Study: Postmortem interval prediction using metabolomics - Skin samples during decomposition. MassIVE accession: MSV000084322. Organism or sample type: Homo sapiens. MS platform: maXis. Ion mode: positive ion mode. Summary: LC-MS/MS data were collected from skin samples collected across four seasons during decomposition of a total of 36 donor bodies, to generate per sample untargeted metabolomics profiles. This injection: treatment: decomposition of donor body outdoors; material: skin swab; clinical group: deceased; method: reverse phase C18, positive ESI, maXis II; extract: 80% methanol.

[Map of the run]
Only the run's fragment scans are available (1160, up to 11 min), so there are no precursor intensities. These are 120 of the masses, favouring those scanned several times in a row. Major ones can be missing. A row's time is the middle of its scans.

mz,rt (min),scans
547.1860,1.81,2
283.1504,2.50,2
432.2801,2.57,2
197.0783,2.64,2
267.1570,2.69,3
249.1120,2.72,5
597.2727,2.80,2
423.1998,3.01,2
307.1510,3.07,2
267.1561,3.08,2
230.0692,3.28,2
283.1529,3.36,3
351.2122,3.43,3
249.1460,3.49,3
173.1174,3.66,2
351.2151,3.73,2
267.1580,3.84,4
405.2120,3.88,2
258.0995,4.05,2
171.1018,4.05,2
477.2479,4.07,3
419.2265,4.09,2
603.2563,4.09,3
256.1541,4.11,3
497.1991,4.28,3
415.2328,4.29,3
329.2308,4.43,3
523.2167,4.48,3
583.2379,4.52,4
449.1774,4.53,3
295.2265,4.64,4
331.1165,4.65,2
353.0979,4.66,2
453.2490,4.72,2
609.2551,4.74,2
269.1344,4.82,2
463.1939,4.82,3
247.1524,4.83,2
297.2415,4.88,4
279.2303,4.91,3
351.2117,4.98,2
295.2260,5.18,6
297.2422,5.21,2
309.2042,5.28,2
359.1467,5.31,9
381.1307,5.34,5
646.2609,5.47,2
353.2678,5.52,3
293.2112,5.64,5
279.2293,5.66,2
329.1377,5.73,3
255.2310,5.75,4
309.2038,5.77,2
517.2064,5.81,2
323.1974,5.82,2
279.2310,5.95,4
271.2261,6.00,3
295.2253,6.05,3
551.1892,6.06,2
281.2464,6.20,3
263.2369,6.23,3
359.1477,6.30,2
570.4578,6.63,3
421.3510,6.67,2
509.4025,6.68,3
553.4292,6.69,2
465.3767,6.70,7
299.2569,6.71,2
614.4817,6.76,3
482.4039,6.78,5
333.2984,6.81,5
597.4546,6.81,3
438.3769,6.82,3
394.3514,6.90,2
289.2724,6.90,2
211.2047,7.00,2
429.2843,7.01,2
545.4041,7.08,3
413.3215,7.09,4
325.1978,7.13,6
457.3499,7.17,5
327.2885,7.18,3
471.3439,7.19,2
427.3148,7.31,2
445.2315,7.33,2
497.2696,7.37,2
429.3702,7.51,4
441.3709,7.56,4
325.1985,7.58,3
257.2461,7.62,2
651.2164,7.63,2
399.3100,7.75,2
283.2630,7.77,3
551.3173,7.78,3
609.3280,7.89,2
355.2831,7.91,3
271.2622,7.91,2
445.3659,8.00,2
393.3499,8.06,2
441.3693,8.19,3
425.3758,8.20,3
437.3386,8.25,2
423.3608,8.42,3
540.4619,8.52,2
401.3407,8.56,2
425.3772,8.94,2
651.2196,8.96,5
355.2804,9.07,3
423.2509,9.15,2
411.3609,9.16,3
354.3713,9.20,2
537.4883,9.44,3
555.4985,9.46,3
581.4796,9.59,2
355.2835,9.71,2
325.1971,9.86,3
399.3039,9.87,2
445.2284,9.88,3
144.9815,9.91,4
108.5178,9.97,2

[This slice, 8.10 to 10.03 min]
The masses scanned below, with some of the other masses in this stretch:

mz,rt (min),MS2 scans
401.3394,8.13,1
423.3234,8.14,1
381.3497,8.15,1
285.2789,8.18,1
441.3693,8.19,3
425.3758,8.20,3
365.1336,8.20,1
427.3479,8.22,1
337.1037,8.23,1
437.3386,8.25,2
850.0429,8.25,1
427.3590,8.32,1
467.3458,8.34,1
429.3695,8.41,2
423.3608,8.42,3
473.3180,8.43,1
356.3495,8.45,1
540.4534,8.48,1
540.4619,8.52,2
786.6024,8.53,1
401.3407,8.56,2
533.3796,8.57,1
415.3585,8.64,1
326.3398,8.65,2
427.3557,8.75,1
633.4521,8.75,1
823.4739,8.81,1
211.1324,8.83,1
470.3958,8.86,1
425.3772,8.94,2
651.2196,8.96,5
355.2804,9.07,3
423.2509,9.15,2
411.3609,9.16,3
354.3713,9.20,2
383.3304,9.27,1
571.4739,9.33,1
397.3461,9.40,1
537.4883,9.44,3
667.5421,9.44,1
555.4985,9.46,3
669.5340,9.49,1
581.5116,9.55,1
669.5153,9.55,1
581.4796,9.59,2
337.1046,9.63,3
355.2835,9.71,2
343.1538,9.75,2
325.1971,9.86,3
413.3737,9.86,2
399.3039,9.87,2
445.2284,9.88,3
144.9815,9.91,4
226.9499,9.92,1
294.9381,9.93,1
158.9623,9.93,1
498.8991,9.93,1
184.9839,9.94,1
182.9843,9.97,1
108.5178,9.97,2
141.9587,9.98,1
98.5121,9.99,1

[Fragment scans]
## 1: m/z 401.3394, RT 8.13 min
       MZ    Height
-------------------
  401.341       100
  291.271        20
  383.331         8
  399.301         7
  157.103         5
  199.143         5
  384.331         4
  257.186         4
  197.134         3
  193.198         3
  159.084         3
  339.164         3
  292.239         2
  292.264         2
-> Best ion formula, uncertain: C27H45O2+.

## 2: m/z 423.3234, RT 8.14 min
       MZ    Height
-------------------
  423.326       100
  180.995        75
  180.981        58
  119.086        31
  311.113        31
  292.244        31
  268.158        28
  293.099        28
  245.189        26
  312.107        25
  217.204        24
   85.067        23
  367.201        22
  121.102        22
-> Best ion formula, uncertain: C27H44NaO2+. Another ion of the same compound would help confirm this. Some main peaks are unassigned, so the spectrum may be mixed.

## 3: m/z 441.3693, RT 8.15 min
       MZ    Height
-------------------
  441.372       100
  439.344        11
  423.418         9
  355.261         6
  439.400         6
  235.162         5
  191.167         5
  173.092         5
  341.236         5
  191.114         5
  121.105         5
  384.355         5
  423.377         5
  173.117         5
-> Best ion formula, uncertain: C30H49O2+. This scan alone may not settle the call.

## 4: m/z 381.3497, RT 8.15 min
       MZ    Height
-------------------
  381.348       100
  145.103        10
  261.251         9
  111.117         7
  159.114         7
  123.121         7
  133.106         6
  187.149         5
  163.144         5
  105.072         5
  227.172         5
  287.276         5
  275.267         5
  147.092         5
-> Low-mass fragments fit 111.117 C8H15+. Candidate ion formulas, none certain: C23H45N2O2+, score 0.12.

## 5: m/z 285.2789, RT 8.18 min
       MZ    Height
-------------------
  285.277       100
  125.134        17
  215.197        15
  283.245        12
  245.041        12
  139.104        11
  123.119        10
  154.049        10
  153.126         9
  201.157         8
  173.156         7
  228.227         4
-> Best ion formula, uncertain: C18H37O2+. This scan alone may not settle the call.

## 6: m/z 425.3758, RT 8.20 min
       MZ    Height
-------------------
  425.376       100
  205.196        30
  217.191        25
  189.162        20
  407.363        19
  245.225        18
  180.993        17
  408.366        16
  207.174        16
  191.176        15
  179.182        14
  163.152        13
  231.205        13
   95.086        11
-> The ion is C30H49O+.

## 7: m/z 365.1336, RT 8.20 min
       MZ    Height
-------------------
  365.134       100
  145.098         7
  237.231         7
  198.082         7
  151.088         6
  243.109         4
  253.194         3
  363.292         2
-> The ion is C20H22NaO5+. Another ion of the same compound would help confirm this.

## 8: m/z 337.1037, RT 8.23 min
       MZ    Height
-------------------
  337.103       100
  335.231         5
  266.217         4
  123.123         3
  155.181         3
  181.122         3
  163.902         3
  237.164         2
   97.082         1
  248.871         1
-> Best ion formula, uncertain: C18H18NaO5+. Another ion of the same compound would help confirm this.

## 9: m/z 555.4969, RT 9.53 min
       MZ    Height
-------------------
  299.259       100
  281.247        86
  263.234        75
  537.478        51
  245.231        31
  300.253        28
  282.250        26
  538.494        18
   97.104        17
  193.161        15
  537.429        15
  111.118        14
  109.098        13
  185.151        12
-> Best ion formula, uncertain: C34H67O5+.

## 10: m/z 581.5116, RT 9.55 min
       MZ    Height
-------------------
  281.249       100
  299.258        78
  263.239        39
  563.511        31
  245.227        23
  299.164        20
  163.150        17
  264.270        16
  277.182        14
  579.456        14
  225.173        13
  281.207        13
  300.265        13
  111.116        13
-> Best ion formula, uncertain: C36H69O5+.
Assigned peaks: 299.258 = C18H35O3+; 281.249 = C18H33O2+; 277.182 = C17H25O3+; 263.239 = C18H31O+; 245.227 = C18H29+; 163.150 = C12H19+; 111.116 = C8H15+

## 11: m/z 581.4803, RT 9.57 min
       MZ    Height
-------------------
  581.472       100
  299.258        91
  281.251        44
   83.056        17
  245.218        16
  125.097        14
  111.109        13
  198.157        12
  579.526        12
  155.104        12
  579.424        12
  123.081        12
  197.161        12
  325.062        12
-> Unassigned.

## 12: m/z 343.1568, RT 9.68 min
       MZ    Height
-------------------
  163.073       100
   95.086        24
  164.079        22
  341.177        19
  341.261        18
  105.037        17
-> Best ion formula, uncertain: C20H23O5+. This scan alone may not settle the call. Some main peaks are unassigned, so the spectrum may be mixed.

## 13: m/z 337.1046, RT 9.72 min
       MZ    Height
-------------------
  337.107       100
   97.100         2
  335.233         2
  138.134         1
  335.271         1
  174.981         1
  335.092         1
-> Best ion formula, uncertain: C18H18NaO5+. Another ion of the same compound would help confirm this.

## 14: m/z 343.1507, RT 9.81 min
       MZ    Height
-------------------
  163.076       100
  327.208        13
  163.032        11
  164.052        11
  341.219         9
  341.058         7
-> Likely Di(propylene glycol) dibenzoate, CC(COCC(C)OC(=O)c1ccccc1)OC(=O)c1ccccc1 (C20H22O5, [M+H]+). This scan alone may not settle the call.
Candidates for C20H22O5 [M+H]+, with the chance of each: Di(propylene glycol) dibenzoate, CC(COCC(C)OC(=O)c1ccccc1)OC(=O)c1ccccc1: 77%; 2-(2-benzoyloxypropoxy)propyl benzoate, CC(COC(=O)c1ccccc1)OCC(C)OC(=O)c1ccccc1: 6%; something else: 17%
Assigned peaks: 163.076 = C10H11O2+ (*CC(C)OC(=O)c1ccccc1)

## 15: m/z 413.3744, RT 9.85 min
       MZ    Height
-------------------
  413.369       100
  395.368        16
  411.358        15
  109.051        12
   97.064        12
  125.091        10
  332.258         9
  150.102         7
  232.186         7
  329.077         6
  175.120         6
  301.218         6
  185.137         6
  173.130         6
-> Losses from the precursor: H2O to 395.368. Candidate ion formulas, none certain: C24H49N2O3+, score 0.66. If right, neutral C24H48N2O3, [M+H]+. If C24H49N2O3+: assigned product ions: 395.368 C24H47N2O2+, 173.130 C8H17N2O2+, 97.064 C6H9O+.

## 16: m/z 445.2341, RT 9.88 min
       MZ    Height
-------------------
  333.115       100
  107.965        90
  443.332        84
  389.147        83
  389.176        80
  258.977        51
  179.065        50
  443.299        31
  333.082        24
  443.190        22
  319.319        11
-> Best ion formula, uncertain: C20H39NaO7P+. This scan alone may not settle the call.

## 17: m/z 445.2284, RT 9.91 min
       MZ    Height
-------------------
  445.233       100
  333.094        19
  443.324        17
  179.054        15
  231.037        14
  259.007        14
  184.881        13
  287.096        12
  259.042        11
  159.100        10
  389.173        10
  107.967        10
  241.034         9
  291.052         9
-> Best ion formula, uncertain: C20H39NaO7P+. This scan alone may not settle the call.

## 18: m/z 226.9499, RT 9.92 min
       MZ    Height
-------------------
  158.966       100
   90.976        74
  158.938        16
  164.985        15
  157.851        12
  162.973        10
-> Likely salt cluster ion.

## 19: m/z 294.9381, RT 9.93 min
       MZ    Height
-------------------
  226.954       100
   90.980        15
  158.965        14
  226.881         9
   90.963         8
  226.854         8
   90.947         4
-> Likely salt cluster ion.

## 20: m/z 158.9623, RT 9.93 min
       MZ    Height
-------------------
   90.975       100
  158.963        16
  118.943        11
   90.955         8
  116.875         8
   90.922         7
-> Likely salt cluster ion. This scan alone may not settle the call.

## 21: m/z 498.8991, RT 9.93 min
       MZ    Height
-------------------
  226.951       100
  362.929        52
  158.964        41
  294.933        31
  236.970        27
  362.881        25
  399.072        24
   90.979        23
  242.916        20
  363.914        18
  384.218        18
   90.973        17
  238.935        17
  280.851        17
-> Likely salt cluster ion. This scan alone may not settle the call.

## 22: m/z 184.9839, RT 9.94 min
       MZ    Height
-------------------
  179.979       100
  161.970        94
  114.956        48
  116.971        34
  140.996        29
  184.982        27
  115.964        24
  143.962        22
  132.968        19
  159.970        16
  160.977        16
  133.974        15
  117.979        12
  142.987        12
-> Likely inorganic or metal-containing ion. This scan alone may not settle the call.

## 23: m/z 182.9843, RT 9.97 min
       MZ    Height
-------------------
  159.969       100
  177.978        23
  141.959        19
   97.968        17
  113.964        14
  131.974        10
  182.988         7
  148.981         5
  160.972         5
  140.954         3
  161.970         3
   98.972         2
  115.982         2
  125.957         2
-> Likely inorganic or metal-containing ion.

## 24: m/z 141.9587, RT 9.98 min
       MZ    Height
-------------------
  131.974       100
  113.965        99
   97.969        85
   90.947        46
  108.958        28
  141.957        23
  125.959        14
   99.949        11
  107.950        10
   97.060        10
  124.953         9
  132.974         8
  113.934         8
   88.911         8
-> Likely inorganic or metal-containing ion.

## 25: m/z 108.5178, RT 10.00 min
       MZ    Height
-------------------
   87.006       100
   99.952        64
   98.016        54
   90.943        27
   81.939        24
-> Likely inorganic or metal-containing ion. This scan alone may not settle the call.

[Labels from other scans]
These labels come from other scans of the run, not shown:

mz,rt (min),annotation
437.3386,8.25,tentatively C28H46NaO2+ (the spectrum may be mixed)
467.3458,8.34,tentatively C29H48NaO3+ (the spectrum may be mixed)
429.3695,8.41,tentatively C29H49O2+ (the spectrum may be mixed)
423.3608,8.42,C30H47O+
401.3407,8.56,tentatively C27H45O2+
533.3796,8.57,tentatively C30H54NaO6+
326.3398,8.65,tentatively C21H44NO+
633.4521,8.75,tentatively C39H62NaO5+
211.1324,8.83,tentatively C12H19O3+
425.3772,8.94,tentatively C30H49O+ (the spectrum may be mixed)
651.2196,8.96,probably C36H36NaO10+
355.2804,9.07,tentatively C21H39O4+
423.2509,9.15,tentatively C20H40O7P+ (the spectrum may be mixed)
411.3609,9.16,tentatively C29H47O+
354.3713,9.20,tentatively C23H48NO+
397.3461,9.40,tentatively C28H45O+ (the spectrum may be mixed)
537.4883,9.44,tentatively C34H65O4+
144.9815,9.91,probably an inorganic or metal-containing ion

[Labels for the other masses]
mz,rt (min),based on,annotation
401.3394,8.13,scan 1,tentatively C27H45O2+
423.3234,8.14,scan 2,tentatively C27H44NaO2+ (the spectrum may be mixed)
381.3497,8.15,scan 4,unknown
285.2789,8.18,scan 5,tentatively C18H37O2+
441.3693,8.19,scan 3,tentatively C30H49O2+
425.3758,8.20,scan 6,probably C30H49O+
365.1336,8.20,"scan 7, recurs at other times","probably C20H22NaO5+ (perhaps background, or a peak's tail)"
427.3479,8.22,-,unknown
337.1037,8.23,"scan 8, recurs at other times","tentatively C18H18NaO5+ (perhaps background, or a peak's tail)"
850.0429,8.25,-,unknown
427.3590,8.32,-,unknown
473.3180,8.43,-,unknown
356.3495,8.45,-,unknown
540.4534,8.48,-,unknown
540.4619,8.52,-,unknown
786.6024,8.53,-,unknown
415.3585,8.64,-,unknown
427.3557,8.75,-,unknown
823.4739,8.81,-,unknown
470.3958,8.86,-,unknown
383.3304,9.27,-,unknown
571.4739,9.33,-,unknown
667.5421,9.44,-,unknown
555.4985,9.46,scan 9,tentatively C34H67O5+
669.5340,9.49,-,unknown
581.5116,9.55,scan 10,tentatively C36H69O5+
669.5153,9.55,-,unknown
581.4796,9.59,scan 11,unknown
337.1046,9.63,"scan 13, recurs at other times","tentatively C18H18NaO5+ (perhaps background, or a peak's tail)"
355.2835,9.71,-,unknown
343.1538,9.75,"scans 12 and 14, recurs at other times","likely Di(propylene glycol) dibenzoate, C20H22O5 [M+H]+, usually a lab contaminant (perhaps background, or a peak's tail)"
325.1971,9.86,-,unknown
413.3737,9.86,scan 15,unknown
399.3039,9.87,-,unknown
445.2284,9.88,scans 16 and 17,tentatively C20H39NaO7P+
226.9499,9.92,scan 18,probably a salt cluster ion
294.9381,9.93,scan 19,probably a salt cluster ion
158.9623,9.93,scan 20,probably a salt cluster ion
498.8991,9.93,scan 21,probably a salt cluster ion
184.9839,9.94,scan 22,probably an inorganic or metal-containing ion
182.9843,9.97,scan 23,probably an inorganic or metal-containing ion
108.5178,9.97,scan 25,probably an inorganic or metal-containing ion
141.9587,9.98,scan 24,probably an inorganic or metal-containing ion
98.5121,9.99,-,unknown